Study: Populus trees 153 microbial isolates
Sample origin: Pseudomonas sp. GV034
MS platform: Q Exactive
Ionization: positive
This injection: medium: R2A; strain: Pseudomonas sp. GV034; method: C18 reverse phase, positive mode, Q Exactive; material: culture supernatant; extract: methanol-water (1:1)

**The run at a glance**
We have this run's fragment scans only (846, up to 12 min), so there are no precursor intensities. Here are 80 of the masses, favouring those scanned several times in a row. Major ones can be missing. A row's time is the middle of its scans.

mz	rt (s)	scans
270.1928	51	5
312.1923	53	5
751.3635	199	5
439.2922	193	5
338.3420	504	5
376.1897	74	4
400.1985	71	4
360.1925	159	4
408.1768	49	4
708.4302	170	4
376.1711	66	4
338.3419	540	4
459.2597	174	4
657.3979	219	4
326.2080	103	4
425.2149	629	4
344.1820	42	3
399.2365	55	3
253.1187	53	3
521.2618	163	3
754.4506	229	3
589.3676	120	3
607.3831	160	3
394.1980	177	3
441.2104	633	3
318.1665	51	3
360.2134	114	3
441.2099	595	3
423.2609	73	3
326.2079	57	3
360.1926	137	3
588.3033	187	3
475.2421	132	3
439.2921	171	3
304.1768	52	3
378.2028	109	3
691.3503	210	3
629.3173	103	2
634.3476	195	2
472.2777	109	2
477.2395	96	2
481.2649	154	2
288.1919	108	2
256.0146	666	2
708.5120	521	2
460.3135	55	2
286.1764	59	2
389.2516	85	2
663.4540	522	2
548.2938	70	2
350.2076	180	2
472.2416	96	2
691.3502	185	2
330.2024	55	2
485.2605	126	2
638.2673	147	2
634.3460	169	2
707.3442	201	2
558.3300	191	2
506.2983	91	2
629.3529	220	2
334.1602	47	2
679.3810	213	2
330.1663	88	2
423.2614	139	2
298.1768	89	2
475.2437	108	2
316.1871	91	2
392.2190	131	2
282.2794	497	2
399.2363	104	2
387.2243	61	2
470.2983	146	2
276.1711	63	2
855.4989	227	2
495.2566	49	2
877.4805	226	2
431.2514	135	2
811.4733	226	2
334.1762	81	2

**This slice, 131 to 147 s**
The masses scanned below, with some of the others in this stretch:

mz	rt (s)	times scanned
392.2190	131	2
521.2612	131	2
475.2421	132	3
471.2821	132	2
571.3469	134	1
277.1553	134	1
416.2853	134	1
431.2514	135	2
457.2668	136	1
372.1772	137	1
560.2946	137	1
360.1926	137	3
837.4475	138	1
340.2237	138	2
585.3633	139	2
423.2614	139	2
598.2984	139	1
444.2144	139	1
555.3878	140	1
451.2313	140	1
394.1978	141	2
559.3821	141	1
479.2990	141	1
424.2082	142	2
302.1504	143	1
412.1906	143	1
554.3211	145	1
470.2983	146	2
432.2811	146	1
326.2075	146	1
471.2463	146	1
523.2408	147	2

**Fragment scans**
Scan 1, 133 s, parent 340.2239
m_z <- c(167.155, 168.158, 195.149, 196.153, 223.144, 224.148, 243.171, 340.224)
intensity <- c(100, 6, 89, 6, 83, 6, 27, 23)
Best ion formula, uncertain: C17H30N3O4+.
Peak formulas, by exact mass:
  340.224 precursor
  243.171 C12H23N2O3+ (C5H7NO lost)
  223.144 C12H19N2O2+
  195.149 C11H19N2O+
  167.155 C10H19N2+

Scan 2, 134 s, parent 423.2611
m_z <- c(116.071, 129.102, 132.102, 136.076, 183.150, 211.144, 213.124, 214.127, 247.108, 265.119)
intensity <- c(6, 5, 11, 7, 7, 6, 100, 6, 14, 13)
Likely formula C21H34N4O5 ([M+H]+, ion C21H35N4O5+).
Peak formulas, by exact mass:
  265.119 C13H17N2O4+
  247.108 C13H15N2O3+
  213.124 C10H17N2O3+
  211.144 C11H19N2O2+
  183.150 C10H19N2O+
  136.076 C8H10NO+
  132.102 C6H14NO2+
  116.071 C5H10NO2+

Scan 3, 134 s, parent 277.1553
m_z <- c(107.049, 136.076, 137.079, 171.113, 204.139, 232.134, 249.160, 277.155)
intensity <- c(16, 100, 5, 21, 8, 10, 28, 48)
Composition C15H21N2O3+; not identified further.
Peak formulas, by exact mass:
  277.155 precursor
  249.160 C14H21N2O2+ (CO lost)
  232.134 C14H18NO2+ (CH3NO lost)
  204.139 C13H18NO+ (C2H3NO2 lost)
  171.113 C8H15N2O2+
  136.076 C8H10NO+
  107.049 C7H7O+

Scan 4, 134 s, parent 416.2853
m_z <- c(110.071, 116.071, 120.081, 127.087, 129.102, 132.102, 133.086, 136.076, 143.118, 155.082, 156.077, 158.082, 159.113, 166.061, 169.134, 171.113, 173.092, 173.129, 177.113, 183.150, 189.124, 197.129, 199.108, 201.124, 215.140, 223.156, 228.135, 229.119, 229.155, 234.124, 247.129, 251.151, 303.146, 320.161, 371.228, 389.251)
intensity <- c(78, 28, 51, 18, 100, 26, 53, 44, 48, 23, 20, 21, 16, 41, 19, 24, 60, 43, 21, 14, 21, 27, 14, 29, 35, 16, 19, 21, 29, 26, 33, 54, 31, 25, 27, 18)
Best ion formula, uncertain: C18H42NO9+. This scan alone may not settle the call. Much of the strong signal is not assigned to this ion.

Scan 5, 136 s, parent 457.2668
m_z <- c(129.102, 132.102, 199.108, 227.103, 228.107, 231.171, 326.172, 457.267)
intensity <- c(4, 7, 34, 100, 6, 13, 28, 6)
Likely formula C21H36N4O7 ([M+H]+, ion C21H37N4O7+).
Peak formulas, by exact mass:
  457.267 precursor
  326.172 C15H24N3O5+
  231.171 C11H23N2O3+
  227.103 C10H15N2O4+
  199.108 C9H15N2O3+
  132.102 C6H14NO2+

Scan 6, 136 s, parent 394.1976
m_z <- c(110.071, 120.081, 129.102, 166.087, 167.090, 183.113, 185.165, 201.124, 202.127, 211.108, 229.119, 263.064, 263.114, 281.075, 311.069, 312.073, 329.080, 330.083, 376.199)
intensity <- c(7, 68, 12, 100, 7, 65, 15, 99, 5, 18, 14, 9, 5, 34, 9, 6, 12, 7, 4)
Likely formula C19H27N3O6 ([M+H]+, ion C19H28N3O6+). Likely class: Polypeptides.
Peak formulas, by exact mass:
  229.119 C10H17N2O4+
  211.108 C10H15N2O3+
  201.124 C9H17N2O3+
  185.165 C10H21N2O+
  183.113 C9H15N2O2+
  166.087 C9H12NO2+
  110.071 C5H8N3+
Candidates for C19H27N3O6 [M+H]+, with the chance of each:
  Glu-Val-Phe, CC(C)C(NC(=O)C(N)CCC(=O)O)C(=O)NC(Cc1ccccc1)C(=O)O 0.11
  something else 0.89

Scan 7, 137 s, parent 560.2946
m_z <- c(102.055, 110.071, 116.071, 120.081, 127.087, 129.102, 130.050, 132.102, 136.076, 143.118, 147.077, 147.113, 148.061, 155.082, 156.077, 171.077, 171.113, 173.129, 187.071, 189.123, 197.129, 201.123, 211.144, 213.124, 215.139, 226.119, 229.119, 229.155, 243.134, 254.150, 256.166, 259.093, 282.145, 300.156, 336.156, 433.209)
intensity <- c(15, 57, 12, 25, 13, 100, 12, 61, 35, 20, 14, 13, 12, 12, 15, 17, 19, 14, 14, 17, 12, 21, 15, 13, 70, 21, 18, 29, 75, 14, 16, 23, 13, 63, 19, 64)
Likely formula C24H41N5O10 ([M+H]+, ion C24H42N5O10+).
Peak formulas, by exact mass:
  336.156 C16H22N3O5+
  300.156 C13H22N3O5+
  282.145 C13H20N3O4+
  259.093 C10H15N2O6+
  256.166 C12H22N3O3+
  254.150 C12H20N3O3+
  243.134 C11H19N2O4+
  229.155 C11H21N2O3+
  229.119 C10H17N2O4+
  226.119 C10H16N3O3+
  215.139 C10H19N2O3+
  213.124 C10H17N2O3+
  211.144 C11H19N2O2+
  201.123 C9H17N2O3+
  197.129 C10H17N2O2+
  189.123 C8H17N2O3+
  187.071 C7H11N2O4+
  173.129 C8H17N2O2+
  171.113 C8H15N2O2+
  171.077 C7H11N2O3+
  156.077 C6H10N3O2+
  155.082 C7H11N2O2+
  148.061 C5H10NO4+
  147.113 C6H15N2O2+
  147.077 C5H11N2O3+
  143.118 C7H15N2O+
  136.076 C8H10NO+
  132.102 C6H14NO2+
  130.050 C5H8NO3+
  127.087 C6H11N2O+
  116.071 C5H10NO2+
  110.071 C5H8N3+
  102.055 C4H8NO2+

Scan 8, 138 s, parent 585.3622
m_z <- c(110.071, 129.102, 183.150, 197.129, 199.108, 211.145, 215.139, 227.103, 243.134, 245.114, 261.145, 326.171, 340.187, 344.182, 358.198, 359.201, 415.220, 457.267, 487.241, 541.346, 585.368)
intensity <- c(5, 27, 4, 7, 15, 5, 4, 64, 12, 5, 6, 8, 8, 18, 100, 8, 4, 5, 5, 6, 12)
Best ion formula, uncertain: C27H49N6O8+.
Peak formulas, by exact mass:
  585.368 precursor
  457.267 C21H37N4O7+
  415.220 C18H31N4O7+
  358.198 C16H28N3O6+
  344.182 C15H26N3O6+
  340.187 C16H26N3O5+
  326.171 C15H24N3O5+
  261.145 C11H21N2O5+
  245.114 C10H17N2O5+
  243.134 C11H19N2O4+
  227.103 C10H15N2O4+
  215.139 C10H19N2O3+
  211.145 C11H19N2O2+
  199.108 C9H15N2O3+
  197.129 C10H17N2O2+
  183.150 C10H19N2O+
  110.071 C5H8N3+

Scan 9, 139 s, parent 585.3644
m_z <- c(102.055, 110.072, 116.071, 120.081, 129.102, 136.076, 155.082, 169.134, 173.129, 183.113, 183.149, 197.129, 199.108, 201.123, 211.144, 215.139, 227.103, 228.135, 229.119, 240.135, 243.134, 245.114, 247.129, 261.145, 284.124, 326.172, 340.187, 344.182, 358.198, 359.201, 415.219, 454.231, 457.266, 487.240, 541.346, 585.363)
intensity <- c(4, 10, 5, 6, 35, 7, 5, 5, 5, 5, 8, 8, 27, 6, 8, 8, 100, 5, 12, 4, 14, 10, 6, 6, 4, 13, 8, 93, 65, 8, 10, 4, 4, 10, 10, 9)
Best ion formula, uncertain: C27H49N6O8+.
Peak formulas, by exact mass:
  585.363 precursor
  457.266 C21H37N4O7+
  454.231 C20H32N5O7+
  415.219 C18H31N4O7+
  358.198 C16H28N3O6+
  344.182 C15H26N3O6+
  340.187 C16H26N3O5+
  326.172 C15H24N3O5+
  284.124 C12H18N3O5+
  261.145 C11H21N2O5+
  247.129 C10H19N2O5+
  245.114 C10H17N2O5+
  243.134 C11H19N2O4+
  240.135 C11H18N3O3+
  229.119 C10H17N2O4+
  228.135 C10H18N3O3+
  227.103 C10H15N2O4+
  215.139 C10H19N2O3+
  211.144 C11H19N2O2+
  201.123 C9H17N2O3+
  199.108 C9H15N2O3+
  197.129 C10H17N2O2+
  183.149 C10H19N2O+
  183.113 C9H15N2O2+
  173.129 C8H17N2O2+
  169.134 C9H17N2O+
  155.082 C7H11N2O2+
  136.076 C8H10NO+
  116.071 C5H10NO2+
  110.072 C5H8N3+
  102.055 C4H8NO2+

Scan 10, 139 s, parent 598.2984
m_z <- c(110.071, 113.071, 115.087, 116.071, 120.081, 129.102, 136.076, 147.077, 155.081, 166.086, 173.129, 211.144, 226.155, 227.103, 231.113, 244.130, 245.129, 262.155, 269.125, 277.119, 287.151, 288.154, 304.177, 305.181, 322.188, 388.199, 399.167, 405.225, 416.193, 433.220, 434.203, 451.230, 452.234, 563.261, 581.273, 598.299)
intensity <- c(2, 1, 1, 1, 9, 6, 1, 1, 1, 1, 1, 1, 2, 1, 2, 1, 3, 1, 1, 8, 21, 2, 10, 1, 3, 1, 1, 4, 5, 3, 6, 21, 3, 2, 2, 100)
Likely formula C29H39N7O7 ([M+H]+, ion C29H40N7O7+).
Peak formulas, by exact mass:
  598.299 precursor
  581.273 C29H37N6O7+ (NH3 lost)
  563.261 C29H35N6O6+ (H2O + NH3 lost)
  451.230 C20H31N6O6+
  434.203 C20H28N5O6+
  433.220 C20H29N6O5+
  416.193 C20H26N5O5+
  405.225 C19H29N6O4+
  399.167 C20H23N4O5+
  388.199 C19H26N5O4+
  322.188 C15H24N5O3+
  287.151 C15H19N4O2+
  277.119 C14H17N2O4+
  269.125 C11H17N4O4+
  262.155 C14H20N3O2+
  245.129 C14H17N2O2+
  244.130 C10H18N3O4+
  231.113 C13H15N2O2+
  227.103 C10H15N2O4+
  226.155 C11H20N3O2+
  211.144 C11H19N2O2+
  173.129 C8H17N2O2+
  166.086 C9H12NO2+
  155.081 C7H11N2O2+
  147.077 C5H11N2O3+
  136.076 C8H10NO+
  116.071 C5H10NO2+
  115.087 C5H11N2O+
  113.071 C5H9N2O+
  110.071 C5H8N3+
Candidates for C29H39N7O7 [M+H]+, with the chance of each:
  N=C(N)NCCCC(NC(=O)C(N)Cc1ccccc1)C(=O)NC(CCC(=O)O)C(=O)NC(Cc1ccccc1)C(=O)O (in silico) 0.17
  something else 0.83

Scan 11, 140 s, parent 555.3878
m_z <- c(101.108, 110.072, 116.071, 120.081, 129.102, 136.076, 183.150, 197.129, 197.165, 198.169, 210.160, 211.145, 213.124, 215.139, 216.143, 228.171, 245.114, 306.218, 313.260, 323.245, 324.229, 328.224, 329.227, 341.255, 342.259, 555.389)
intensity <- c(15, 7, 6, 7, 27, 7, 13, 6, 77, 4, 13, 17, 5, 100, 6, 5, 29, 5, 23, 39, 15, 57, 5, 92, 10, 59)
Likely formula C27H50N6O6 ([M+H]+, ion C27H51N6O6+).
Peak formulas, by exact mass:
  555.389 precursor
  341.255 C17H33N4O3+
  328.224 C16H30N3O4+
  324.229 C17H30N3O3+
  323.245 C17H31N4O2+
  313.260 C16H33N4O2+
  306.218 C17H28N3O2+
  245.114 C10H17N2O5+
  228.171 C11H22N3O2+
  215.139 C10H19N2O3+
  213.124 C10H17N2O3+
  211.145 C11H19N2O2+
  210.160 C11H20N3O+
  197.165 C11H21N2O+
  197.129 C10H17N2O2+
  183.150 C10H19N2O+
  136.076 C8H10NO+
  116.071 C5H10NO2+
  110.072 C5H8N3+
  101.108 C5H13N2+

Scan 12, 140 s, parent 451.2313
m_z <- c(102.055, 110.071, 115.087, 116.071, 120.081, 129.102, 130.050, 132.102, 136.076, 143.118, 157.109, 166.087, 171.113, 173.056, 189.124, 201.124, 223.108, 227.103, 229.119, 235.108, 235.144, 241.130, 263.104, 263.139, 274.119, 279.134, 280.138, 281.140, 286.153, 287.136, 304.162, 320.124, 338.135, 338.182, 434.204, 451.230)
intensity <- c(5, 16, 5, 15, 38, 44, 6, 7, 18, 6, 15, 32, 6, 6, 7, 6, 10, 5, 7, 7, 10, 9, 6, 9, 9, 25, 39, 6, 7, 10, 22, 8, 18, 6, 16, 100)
[M+H]+ of C20H30N6O6; a weak lead is Phe-Arg-Glu, NC(N)=NCCCC(NC(=O)C(N)Cc1ccccc1)C(=O)NC(CCC(=O)O)C(=O)O or something close to it.
Peak formulas, by exact mass:
  451.230 precursor
  434.204 C20H28N5O6+ (NH3 lost)
  338.182 C15H24N5O4+
  338.135 C15H20N3O6+
  320.124 C15H18N3O5+
  304.162 C11H22N5O5+
  287.136 C11H19N4O5+
  286.153 C13H22N2O5+•
  279.134 C14H19N2O4+
  274.119 C14H16N3O3+
  263.139 C14H19N2O3+
  263.104 C13H15N2O4+
  241.130 C10H17N4O3+
  235.144 C13H19N2O2+
  235.108 C12H15N2O3+
  227.103 C10H15N2O4+
  223.108 C11H15N2O3+
  201.124 C9H17N2O3+
  189.124 C8H17N2O3+
  173.056 C6H9N2O4+
  171.113 C8H15N2O2+
  166.087 C9H12NO2+
  157.109 C6H13N4O+
  143.118 C7H15N2O+
  136.076 C8H10NO+
  132.102 C6H14NO2+
  130.050 C5H8NO3+
  116.071 C5H10NO2+
  115.087 C5H11N2O+
  110.071 C5H8N3+
  102.055 C4H8NO2+

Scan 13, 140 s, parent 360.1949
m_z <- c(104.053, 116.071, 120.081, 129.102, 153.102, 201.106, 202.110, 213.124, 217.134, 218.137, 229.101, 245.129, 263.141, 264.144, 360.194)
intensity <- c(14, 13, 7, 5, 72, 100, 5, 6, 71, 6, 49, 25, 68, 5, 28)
Likely formula C16H29N3O4S ([M+H]+, ion C16H30N3O4S+).
Peak formulas, by exact mass:
  360.194 precursor
  245.129 C14H17N2O2+
  229.101 C10H17N2O2S+
  217.134 C13H17N2O+
  213.124 C10H17N2O3+
  201.106 C9H17N2OS+
  153.102 C8H13N2O+
  116.071 C5H10NO2+
  104.053 C4H10NS+

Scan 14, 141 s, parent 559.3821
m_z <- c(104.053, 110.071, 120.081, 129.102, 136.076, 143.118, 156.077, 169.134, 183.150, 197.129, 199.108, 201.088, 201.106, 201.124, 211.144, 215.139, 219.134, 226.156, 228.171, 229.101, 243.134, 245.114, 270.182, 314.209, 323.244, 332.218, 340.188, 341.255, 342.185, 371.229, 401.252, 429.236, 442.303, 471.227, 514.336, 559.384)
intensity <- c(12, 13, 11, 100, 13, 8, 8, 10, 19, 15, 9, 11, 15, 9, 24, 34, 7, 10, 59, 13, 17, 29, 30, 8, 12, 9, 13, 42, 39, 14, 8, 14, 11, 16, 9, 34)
Likely formula C26H50N6O7 ([M+H]+, ion C26H51N6O7+).
Peak formulas, by exact mass:
  559.384 precursor
  442.303 C21H40N5O5+
  429.236 C19H33N4O7+
  371.229 C17H31N4O5+
  341.255 C17H33N4O3+
  340.188 C16H26N3O5+
  332.218 C15H30N3O5+
  314.209 C15H28N3O4+
  270.182 C13H24N3O3+
  245.114 C10H17N2O5+
  243.134 C11H19N2O4+
  229.101 C18H13+
  228.171 C11H22N3O2+
  226.156 C11H20N3O2+
  219.134 C9H19N2O4+
  215.139 C10H19N2O3+
  211.144 C11H19N2O2+
  201.124 C9H17N2O3+
  201.088 C8H13N2O4+
  199.108 C9H15N2O3+
  197.129 C10H17N2O2+
  183.150 C10H19N2O+
  169.134 C9H17N2O+
  156.077 C6H10N3O2+
  143.118 C7H15N2O+
  136.076 C8H10NO+
  110.071 C5H8N3+

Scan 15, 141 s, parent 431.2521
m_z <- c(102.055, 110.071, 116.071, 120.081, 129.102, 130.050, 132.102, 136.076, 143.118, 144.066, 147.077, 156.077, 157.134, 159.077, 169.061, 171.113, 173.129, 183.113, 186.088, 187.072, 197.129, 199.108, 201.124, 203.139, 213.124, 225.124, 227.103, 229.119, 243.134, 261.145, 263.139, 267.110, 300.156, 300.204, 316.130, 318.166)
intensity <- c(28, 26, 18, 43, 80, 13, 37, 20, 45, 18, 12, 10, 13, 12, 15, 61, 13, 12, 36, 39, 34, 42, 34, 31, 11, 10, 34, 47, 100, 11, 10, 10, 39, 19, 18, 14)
Likely formula C19H34N4O7 ([M+H]+, ion C19H35N4O7+).
Peak formulas, by exact mass:
  318.166 C13H24N3O6+
  300.156 C13H22N3O5+
  267.110 C13H17NO5+•
  261.145 C11H21N2O5+
  243.134 C11H19N2O4+
  229.119 C10H17N2O4+
  227.103 C10H15N2O4+
  225.124 C11H17N2O3+
  213.124 C10H17N2O3+
  203.139 C9H19N2O3+
  201.124 C9H17N2O3+
  199.108 C9H15N2O3+
  197.129 C10H17N2O2+
  187.072 C7H11N2O4+
  186.088 C7H12N3O3+
  183.113 C9H15N2O2+
  173.129 C8H17N2O2+
  171.113 C8H15N2O2+
  169.061 C7H9N2O3+
  159.077 C6H11N2O3+
  157.134 C8H17N2O+
  156.077 C6H10N3O2+
  147.077 C5H11N2O3+
  144.066 C6H10NO3+
  143.118 C7H15N2O+
  136.076 C8H10NO+
  132.102 C6H14NO2+
  130.050 C5H8NO3+
  116.071 C5H10NO2+
  110.071 C5H8N3+
  102.055 C4H8NO2+

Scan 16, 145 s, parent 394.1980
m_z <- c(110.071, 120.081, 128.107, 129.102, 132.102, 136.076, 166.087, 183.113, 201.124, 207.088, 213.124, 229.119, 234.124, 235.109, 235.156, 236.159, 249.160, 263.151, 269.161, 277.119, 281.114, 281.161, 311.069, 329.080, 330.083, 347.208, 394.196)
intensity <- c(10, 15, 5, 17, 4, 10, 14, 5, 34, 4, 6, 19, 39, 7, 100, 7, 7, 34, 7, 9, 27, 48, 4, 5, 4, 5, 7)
Composition C19H28N3O6+; not identified further. This scan alone may not settle the call.
Peak formulas, by exact mass:
  394.196 precursor
  281.114 C13H17N2O5+
  277.119 C14H17N2O4+
  249.160 C14H21N2O2+
  235.109 C12H15N2O3+
  234.124 C12H16N3O2+
  229.119 C10H17N2O4+
  213.124 C10H17N2O3+
  201.124 C9H17N2O3+
  183.113 C9H15N2O2+
  166.087 C9H12NO2+
  136.076 C8H10NO+
  132.102 C6H14NO2+
  128.107 C7H14NO+
  110.071 C5H8N3+

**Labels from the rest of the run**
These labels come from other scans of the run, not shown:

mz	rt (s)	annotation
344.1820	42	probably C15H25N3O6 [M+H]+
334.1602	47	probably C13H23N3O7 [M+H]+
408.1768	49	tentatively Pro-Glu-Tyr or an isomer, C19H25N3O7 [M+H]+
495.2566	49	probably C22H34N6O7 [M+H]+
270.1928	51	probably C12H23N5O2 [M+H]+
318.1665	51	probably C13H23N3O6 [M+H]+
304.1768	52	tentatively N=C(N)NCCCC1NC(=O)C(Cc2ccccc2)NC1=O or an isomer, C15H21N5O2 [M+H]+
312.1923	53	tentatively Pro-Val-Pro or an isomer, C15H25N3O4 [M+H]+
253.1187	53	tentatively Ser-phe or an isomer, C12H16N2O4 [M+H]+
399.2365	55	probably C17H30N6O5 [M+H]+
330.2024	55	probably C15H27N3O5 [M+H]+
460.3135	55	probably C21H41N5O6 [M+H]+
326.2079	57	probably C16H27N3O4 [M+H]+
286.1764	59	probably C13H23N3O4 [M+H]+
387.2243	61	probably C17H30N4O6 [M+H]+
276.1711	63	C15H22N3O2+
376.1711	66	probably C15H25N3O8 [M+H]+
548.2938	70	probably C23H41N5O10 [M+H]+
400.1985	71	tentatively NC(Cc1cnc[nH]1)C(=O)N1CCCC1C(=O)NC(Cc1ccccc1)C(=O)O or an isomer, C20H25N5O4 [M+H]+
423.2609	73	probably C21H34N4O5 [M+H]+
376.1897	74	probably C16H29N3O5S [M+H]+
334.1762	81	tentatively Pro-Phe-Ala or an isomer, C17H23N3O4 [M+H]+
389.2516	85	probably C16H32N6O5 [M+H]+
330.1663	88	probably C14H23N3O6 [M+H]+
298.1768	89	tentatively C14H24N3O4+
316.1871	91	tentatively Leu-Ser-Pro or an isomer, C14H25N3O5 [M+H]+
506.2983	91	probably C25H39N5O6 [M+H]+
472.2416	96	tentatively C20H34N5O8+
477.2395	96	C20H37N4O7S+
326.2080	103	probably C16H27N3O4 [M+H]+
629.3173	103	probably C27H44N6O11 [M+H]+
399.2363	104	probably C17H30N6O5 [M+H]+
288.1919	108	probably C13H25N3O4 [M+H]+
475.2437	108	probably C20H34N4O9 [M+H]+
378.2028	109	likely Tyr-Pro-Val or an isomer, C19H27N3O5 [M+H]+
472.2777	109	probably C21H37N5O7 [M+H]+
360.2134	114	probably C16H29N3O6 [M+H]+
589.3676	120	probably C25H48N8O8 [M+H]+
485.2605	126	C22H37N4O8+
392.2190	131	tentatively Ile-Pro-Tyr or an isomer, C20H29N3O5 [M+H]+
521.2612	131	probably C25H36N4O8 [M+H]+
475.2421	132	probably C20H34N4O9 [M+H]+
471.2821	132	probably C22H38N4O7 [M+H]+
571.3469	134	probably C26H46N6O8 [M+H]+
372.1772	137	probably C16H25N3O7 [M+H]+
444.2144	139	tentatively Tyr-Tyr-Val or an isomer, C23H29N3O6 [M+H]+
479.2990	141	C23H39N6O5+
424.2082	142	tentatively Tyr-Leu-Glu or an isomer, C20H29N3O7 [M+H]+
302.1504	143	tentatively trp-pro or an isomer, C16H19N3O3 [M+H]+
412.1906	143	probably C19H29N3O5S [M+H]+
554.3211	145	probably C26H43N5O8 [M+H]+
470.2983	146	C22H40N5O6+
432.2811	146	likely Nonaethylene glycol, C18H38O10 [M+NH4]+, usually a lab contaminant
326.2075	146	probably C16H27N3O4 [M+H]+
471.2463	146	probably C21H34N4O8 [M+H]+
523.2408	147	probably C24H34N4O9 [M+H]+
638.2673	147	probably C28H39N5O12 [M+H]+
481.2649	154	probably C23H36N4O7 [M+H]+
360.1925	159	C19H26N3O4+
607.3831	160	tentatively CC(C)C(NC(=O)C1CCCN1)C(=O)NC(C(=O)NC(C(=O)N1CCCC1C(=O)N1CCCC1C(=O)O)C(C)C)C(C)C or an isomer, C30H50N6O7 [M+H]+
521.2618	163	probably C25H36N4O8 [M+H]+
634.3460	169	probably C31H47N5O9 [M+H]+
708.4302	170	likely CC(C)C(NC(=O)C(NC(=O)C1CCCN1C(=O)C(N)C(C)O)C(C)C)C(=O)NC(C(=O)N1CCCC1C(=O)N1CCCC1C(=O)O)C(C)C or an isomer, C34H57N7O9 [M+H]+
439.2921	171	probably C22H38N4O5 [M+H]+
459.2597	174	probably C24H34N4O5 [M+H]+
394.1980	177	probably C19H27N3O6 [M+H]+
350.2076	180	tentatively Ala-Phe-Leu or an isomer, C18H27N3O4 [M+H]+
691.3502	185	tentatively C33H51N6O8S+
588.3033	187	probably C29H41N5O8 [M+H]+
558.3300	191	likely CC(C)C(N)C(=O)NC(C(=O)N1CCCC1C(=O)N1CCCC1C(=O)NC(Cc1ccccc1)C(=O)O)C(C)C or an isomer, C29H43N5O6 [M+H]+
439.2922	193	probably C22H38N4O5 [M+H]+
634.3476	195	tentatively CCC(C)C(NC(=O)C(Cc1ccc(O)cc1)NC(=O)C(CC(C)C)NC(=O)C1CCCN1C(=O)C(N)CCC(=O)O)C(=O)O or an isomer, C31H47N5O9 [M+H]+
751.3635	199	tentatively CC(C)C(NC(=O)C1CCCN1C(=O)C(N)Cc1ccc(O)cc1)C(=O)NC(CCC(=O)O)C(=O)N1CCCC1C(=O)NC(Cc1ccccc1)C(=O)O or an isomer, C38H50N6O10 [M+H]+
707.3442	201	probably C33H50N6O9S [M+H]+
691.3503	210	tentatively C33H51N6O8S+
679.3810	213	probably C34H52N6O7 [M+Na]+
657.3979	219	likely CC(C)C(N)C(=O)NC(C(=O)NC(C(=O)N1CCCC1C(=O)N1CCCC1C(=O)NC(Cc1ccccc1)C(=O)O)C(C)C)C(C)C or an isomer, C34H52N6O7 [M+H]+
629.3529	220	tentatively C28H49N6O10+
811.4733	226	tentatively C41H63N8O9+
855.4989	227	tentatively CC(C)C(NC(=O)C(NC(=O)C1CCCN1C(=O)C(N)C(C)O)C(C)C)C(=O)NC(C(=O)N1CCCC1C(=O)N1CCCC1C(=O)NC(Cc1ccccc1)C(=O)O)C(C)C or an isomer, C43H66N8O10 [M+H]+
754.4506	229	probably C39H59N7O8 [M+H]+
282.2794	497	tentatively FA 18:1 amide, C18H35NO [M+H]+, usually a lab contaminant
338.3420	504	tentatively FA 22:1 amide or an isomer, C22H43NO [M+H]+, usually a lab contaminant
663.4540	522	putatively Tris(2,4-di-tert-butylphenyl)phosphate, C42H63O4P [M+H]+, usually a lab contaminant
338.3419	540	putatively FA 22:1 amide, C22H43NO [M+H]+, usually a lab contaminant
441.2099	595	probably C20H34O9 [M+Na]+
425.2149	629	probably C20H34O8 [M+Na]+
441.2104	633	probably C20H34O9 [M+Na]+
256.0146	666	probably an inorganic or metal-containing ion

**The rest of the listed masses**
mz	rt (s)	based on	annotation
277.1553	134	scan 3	C15H21N2O3+
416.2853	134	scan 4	tentatively C18H42NO9+ (the spectrum may be mixed)
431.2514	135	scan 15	probably C19H34N4O7 [M+H]+
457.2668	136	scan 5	probably C21H36N4O7 [M+H]+
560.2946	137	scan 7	probably C24H41N5O10 [M+H]+
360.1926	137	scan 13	probably C16H29N3O4S [M+H]+
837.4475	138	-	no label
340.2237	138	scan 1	tentatively C17H30N3O4+
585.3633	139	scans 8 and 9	tentatively C27H49N6O8+
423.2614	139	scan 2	probably C21H34N4O5 [M+H]+
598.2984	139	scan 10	probably C29H39N7O7 [M+H]+
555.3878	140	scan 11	probably C27H50N6O6 [M+H]+
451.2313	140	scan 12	tentatively Phe-Arg-Glu or an isomer, C20H30N6O6 [M+H]+
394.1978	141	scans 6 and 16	probably C19H27N3O6 [M+H]+
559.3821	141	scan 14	probably C26H50N6O7 [M+H]+
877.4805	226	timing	probably [M+Na]+ of the molecule that gives 855.4989 (C43H66N8O10)
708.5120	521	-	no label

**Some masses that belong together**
- At 227 s, 2 masses probably come from one molecule, tentatively CC(C)C(NC(=O)C(NC(=O)C1CCCN1C(=O)C(N)C(C)O)C(C)C)C(=O)NC(C(=O)N1CCCC1C(=O)N1CCCC1C(=O)NC(Cc1ccccc1)C(=O)O)C(C)C or an isomer (C43H66N8O10): 855.4989 [M+H]+ and 877.4805 [M+Na]+.